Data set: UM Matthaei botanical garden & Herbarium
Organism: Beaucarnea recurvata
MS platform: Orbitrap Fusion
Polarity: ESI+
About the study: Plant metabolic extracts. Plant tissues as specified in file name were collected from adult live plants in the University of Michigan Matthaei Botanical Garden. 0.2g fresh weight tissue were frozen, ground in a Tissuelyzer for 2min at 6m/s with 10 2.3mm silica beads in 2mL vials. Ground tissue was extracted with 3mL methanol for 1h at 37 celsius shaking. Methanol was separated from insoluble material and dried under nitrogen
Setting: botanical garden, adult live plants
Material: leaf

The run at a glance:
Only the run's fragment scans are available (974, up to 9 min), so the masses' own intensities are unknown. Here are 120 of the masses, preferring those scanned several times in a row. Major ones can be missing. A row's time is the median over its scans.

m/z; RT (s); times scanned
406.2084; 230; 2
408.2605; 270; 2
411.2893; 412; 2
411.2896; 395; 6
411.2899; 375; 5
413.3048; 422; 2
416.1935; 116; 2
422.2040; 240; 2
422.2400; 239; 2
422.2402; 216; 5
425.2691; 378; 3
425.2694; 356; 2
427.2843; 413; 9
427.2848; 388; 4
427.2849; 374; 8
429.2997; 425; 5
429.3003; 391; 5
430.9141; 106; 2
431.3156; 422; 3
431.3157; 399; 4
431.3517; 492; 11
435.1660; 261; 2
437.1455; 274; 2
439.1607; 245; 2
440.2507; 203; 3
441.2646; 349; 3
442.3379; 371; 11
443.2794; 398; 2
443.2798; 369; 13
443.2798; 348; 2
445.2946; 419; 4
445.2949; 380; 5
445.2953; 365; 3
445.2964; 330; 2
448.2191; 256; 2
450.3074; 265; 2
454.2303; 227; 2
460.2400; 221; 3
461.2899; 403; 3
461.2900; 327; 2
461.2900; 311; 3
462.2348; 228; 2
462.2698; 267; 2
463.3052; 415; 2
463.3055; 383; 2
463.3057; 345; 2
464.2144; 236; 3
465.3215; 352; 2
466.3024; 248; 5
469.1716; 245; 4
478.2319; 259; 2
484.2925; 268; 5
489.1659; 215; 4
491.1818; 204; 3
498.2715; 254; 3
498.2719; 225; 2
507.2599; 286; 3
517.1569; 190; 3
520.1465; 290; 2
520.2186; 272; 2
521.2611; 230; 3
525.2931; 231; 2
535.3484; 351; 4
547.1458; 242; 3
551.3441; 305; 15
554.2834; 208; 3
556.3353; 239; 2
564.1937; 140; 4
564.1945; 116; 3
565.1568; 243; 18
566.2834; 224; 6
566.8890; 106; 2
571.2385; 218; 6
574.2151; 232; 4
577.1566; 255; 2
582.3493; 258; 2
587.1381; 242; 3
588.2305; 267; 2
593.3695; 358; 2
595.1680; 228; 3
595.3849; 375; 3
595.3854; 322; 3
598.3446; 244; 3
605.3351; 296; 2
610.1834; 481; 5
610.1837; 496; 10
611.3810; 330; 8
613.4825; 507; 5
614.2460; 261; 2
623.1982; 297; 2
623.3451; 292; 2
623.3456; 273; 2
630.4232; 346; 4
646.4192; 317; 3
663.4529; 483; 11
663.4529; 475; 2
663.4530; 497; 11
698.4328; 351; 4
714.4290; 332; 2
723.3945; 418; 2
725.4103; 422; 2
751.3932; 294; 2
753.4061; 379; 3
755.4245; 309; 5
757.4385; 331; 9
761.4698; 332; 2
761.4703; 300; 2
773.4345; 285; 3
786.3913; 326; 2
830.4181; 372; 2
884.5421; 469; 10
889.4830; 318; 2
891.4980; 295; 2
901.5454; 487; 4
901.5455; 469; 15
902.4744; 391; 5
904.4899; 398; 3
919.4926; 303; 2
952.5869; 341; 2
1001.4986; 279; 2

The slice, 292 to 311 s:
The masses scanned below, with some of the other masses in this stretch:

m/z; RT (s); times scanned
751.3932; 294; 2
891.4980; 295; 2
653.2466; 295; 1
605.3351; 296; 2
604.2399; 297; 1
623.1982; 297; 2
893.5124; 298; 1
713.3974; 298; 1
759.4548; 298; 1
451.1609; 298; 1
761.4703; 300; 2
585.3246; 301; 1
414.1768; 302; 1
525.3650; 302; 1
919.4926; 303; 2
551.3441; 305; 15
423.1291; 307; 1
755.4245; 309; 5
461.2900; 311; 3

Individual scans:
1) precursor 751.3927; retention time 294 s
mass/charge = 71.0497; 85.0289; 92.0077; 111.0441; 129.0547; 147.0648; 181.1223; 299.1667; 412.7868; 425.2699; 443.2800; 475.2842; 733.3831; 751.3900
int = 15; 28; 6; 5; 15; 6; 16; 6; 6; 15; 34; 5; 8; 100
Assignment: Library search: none. Candidate ion formulas, none certain: C43H56N2NaO8+ 0.11. Precursor loses H2O to 733.3831. Fragments with one fitting formula: 129.0547 C6H9O3+, 85.0289 C4H5O2+, 71.0497 C4H7O+.

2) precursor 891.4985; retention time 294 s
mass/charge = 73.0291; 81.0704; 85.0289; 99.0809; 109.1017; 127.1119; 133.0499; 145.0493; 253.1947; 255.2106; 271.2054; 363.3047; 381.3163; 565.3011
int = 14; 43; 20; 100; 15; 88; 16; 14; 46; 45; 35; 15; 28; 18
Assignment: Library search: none. No formula scored well. Fragments with one fitting formula: 127.1119 C8H15O+, 109.1017 C8H13+, 99.0809 C6H11O+, 85.0289 C4H5O2+, 81.0704 C6H9+.

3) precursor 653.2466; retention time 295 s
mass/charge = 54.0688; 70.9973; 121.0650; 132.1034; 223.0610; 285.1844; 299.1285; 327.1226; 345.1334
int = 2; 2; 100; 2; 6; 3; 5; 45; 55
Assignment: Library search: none. Candidate ion formulas, none certain: C31H41O15+ 0.32. Fragments with one fitting formula: 121.0650 C8H9O+.

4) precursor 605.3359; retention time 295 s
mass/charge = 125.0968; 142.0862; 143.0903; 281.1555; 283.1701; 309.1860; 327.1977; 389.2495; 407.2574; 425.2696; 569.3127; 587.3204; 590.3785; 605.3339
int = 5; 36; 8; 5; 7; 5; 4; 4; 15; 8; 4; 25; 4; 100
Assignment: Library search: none. No formula scored well. Fragments with one fitting formula: 125.0968 C8H13O+.

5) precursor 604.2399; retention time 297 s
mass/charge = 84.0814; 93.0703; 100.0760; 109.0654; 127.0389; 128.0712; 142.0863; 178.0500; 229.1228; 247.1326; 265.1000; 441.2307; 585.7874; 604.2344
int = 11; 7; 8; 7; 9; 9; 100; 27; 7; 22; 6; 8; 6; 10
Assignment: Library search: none. Candidate ion formulas, none certain: C30H38NO12+ 0.66. Assuming C30H38NO12+: fragments: 247.1326 C15H19O3+, 229.1228 C15H17O2+, 178.0500 C9H8NO3+, 127.0389 C6H7O3+.

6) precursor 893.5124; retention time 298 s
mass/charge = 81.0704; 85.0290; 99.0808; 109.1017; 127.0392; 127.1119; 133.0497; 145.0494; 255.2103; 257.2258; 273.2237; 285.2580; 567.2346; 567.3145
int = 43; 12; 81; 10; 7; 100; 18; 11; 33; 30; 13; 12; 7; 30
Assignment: Fragment formulas: 255.2103 C19H27+, 127.1119 C8H15O+, 99.0808 C6H11O+, 81.0704 C6H9+. Tentative composition C44H77O18+.
Ranked candidates for C44H76O18 [M+H]+: 0.13 CC(CO)CCC(O)C(C)C1C(OC2OCC(O)C(O)C2O)CC2C3CCC4CC(OC5OC(CO)C(OC6OC(CO)C(O)C(O)C6O)C(O)C5O)CCC4(C)C3CCC21C | 0.87 something else

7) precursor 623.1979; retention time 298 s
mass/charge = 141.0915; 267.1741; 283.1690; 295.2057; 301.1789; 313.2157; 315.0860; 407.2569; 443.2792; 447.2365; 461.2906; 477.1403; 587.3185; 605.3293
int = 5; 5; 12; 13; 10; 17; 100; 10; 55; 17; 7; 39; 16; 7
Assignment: Fragment formulas: 477.1403 C23H25O11+, 315.0860 C17H15O6+, 313.2157 C21H29O2+, 295.2057 C21H27O+. [M+H]+ of C29H34O15; probably Pectolinarin, COc1ccc(-c2cc(=O)c3c(O)c(OC)c(OC4OC(COC5OC(C)C(O)C(O)C5O)C(O)C(O)C4O)cc3o2)cc1 or a near isomer.

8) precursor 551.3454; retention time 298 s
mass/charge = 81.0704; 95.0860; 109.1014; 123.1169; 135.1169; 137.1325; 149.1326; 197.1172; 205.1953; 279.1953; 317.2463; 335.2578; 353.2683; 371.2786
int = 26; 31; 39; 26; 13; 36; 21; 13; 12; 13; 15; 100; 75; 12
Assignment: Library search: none. Candidate ion formulas, none certain: C26H52N2O8P+ 0.13. Fragments with one fitting formula: 137.1325 C10H17+, 123.1169 C9H15+, 109.1014 C8H13+, 95.0860 C7H11+, 81.0704 C6H9+.

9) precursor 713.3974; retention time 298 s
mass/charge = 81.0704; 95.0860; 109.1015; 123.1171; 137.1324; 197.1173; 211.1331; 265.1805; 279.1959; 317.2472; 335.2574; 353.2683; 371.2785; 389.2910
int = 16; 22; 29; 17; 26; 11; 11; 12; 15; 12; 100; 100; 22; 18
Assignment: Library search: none. Candidate ion formulas, none certain: C33H61O16+ 0.33. Precursor loses C12H20O10 to 389.2910. Fragments with one fitting formula: 137.1324 C10H17+, 123.1171 C9H15+, 109.1015 C8H13+, 95.0860 C7H11+, 81.0704 C6H9+.

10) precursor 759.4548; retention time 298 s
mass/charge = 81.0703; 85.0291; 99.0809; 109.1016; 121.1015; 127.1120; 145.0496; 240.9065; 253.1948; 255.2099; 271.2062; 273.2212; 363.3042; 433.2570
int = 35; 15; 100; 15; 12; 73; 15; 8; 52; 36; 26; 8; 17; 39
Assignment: Fragment formulas: 253.1948 C19H25+, 127.1120 C8H15O+, 99.0809 C6H11O+. Tentative composition C39H67O14+.
Ranked candidates for C39H66O14 [M+H]+: 0.16 Anemarrhenasaponin I, CC(C)CCC1(O)OC2C(O)C3C4CCC5CC(OC6OC(CO)C(O)C(O)C6OC6OC(CO)C(O)C(O)C6O)CCC5(C)C4CCC3(C)C2C1C | 0.04 CC(CCC1(O)OC2CC3C4CCC5CC(OC6OC(CO)C(O)C(O)C6O)CCC5(C)C4CCC3(C)C2C1C)COC1OC(CO)C(O)C(O)C1O | 0.80 something else

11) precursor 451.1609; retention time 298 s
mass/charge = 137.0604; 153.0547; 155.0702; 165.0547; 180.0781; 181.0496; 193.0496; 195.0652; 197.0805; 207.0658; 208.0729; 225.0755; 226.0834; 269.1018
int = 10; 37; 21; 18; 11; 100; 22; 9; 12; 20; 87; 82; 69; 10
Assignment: Peaks explained: 225.0755 C11H13O5+, 181.0496 C9H9O4+. The ion is C22H27O10+. Class: Organooxygen compounds.

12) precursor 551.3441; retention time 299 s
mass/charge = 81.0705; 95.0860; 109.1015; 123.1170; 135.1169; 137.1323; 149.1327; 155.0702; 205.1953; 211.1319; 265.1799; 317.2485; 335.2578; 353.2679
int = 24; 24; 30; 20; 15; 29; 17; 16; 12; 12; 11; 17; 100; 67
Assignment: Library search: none. Candidate ion formulas, none certain: C28H47N4O7+ 0.14. Fragments with one fitting formula: 137.1323 C10H17+, 123.1170 C9H15+, 109.1015 C8H13+, 95.0860 C7H11+, 81.0705 C6H9+.

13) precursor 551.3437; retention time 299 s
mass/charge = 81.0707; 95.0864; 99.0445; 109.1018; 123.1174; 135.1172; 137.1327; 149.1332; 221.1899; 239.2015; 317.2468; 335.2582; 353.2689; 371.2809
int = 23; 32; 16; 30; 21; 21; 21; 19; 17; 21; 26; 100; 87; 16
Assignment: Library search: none. Candidate ion formulas, none certain: C28H47N4O7+ 0.09. Precursor loses C6H12O6 to 371.2809. Fragments with one fitting formula: 137.1327 C10H17+, 123.1174 C9H15+, 109.1018 C8H13+, 95.0864 C7H11+, 81.0707 C6H9+.

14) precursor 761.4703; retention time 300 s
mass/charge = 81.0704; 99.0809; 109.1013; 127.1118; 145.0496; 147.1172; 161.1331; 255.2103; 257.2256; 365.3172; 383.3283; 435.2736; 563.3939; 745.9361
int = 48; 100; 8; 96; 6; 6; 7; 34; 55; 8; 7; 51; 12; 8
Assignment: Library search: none. No formula scored well. Fragments with one fitting formula: 161.1331 C12H17+, 127.1118 C8H15O+, 109.1013 C8H13+, 99.0809 C6H11O+, 81.0704 C6H9+.

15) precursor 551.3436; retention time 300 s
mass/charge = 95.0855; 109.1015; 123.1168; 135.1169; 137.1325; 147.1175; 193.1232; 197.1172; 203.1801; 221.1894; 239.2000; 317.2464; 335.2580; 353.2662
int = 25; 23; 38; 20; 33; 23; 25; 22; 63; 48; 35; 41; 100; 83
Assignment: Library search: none. Candidate ion formulas, none certain: C28H47N4O7+ 0.08. Fragments with one fitting formula: 147.1175 C11H15+, 137.1325 C10H17+, 123.1168 C9H15+, 109.1015 C8H13+, 95.0855 C7H11+.

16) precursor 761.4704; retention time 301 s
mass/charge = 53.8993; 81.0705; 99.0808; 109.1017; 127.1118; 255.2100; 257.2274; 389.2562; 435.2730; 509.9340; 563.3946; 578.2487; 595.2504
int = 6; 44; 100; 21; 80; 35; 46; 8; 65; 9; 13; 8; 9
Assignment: Tentative composition C39H69O14+. This scan alone may not settle the call.

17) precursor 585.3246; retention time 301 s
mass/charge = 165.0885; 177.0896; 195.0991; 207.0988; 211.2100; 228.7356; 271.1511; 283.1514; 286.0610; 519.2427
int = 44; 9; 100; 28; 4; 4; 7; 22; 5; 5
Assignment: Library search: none. Candidate ion formulas, none certain: C28H50NaO11+ 0.44.

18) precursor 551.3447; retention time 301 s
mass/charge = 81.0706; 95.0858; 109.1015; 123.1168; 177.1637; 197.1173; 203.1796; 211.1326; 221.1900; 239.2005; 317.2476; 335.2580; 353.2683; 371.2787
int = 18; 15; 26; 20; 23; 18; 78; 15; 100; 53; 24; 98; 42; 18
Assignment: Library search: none. Candidate ion formulas, none certain: C28H47N4O7+ 0.11; C26H52N2O8P+ 0.09. Fragments with one fitting formula: 123.1168 C9H15+, 109.1015 C8H13+, 95.0858 C7H11+, 81.0706 C6H9+.

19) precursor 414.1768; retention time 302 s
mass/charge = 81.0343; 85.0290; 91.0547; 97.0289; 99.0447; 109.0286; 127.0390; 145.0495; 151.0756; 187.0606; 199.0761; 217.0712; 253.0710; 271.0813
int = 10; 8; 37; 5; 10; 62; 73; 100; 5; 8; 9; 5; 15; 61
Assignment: Tentative composition C19H28NO9+.
Ranked candidates for C19H24O9 [M+NH4]+: 0.10 O=C1CC2OC1C(OC1OC(CO)C(O)C(O)C1O)C2OCc1ccccc1 | 0.05 CC(=O)OCC1OC(OCc2ccccc2)C(O)C(OC(C)=O)C1OC(C)=O | 0.03 O=C1CC2OC1C(OCc1ccccc1)C2OC1OC(CO)C(O)C(O)C1O | 0.82 something else

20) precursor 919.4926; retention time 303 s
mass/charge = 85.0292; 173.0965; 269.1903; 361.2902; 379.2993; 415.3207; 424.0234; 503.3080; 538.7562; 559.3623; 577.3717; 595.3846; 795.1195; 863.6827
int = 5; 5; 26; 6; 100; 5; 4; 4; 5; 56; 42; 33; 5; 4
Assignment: Peaks explained: 595.3846 C33H55O9+, 577.3717 C33H53O8+, 559.3623 C33H51O7+, 379.2993 C27H39O+. Likely formula C45H74O19 ([M+H]+, ion C45H75O19+). Class: Steroids and steroid derivatives.

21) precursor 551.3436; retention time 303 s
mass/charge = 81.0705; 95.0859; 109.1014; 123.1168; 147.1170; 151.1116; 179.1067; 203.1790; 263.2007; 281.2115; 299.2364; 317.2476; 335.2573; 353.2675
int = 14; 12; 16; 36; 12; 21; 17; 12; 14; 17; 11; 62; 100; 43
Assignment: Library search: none. Candidate ion formulas, none certain: C28H47N4O7+ 0.11. Fragments with one fitting formula: 147.1170 C11H15+, 123.1168 C9H15+, 109.1014 C8H13+, 95.0859 C7H11+, 81.0705 C6H9+.

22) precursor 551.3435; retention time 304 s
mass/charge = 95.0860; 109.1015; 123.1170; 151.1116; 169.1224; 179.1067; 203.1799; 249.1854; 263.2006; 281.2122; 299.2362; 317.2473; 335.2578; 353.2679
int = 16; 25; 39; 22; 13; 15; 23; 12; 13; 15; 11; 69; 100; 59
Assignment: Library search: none. Candidate ion formulas, none certain: C28H47N4O7+ 0.15. Fragments with one fitting formula: 123.1170 C9H15+, 109.1015 C8H13+, 95.0860 C7H11+.

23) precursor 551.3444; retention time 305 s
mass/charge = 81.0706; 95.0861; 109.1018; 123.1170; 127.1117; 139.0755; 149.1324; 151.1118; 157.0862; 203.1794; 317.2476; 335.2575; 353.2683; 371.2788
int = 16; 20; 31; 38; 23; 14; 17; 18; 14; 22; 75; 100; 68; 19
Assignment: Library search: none. Candidate ion formulas, none certain: C28H47N4O7+ 0.11. Fragments with one fitting formula: 149.1324 C11H17+, 123.1170 C9H15+, 109.1018 C8H13+, 95.0861 C7H11+, 81.0706 C6H9+.

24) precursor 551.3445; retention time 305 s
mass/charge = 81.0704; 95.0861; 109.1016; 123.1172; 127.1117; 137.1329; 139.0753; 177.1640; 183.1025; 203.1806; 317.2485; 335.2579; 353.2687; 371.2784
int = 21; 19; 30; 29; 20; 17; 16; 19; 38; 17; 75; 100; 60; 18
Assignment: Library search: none. Candidate ion formulas, none certain: C28H47N4O7+ 0.15. Fragments with one fitting formula: 137.1329 C10H17+, 123.1172 C9H15+, 109.1016 C8H13+, 95.0861 C7H11+, 81.0704 C6H9+.

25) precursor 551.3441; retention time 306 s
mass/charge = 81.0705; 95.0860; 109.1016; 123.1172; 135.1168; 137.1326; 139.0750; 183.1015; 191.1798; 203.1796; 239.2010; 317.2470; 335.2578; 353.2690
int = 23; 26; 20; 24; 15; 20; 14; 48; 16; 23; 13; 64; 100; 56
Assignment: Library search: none. Candidate ion formulas, none certain: C28H47N4O7+ 0.15. Fragments with one fitting formula: 137.1326 C10H17+, 123.1172 C9H15+, 109.1016 C8H13+, 95.0860 C7H11+, 81.0705 C6H9+.

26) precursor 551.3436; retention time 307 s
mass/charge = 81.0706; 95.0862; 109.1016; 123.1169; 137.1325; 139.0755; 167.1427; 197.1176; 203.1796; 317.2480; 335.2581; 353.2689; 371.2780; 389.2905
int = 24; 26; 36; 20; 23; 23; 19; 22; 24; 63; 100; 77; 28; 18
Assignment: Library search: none. Candidate ion formulas, none certain: C28H47N4O7+ 0.11. Precursor loses C6H10O5 to 389.2905. Fragments with one fitting formula: 137.1325 C10H17+, 123.1169 C9H15+, 109.1016 C8H13+, 95.0862 C7H11+, 81.0706 C6H9+.

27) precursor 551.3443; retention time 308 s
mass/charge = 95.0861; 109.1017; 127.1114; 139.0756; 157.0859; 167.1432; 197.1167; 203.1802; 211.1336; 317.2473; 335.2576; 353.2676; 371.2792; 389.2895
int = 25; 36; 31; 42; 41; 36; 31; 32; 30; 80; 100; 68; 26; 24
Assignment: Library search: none. Candidate ion formulas, none certain: C28H47N4O7+ 0.11. Fragments with one fitting formula: 167.1432 C11H19O+, 109.1017 C8H13+, 95.0861 C7H11+.

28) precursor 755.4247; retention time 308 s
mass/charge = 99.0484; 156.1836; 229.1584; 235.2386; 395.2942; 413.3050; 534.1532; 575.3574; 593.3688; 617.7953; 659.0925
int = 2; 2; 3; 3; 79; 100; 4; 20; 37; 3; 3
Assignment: Tentative composition C39H63O14+. Class: Steroids and steroid derivatives. This scan alone may not settle the call.

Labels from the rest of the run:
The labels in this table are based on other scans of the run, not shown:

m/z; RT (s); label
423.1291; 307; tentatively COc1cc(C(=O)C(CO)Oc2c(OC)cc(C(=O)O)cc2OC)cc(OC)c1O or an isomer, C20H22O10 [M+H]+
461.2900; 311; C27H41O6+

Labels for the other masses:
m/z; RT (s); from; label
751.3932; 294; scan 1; unlabelled
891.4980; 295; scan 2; unlabelled
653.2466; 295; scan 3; unlabelled
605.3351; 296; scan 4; unlabelled
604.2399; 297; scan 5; unlabelled
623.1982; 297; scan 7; likely Pectolinarin or an isomer, C29H34O15 [M+H]+
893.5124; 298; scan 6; tentatively C44H77O18+
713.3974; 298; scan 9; unlabelled
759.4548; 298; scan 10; tentatively C39H67O14+
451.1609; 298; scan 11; C22H27O10+
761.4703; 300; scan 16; tentatively C39H69O14+
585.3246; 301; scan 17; unlabelled
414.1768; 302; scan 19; tentatively C19H28NO9+
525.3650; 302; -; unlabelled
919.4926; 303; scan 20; probably C45H74O19 [M+H]+
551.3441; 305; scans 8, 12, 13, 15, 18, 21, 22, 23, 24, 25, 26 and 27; unlabelled
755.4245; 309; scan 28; tentatively C39H63O14+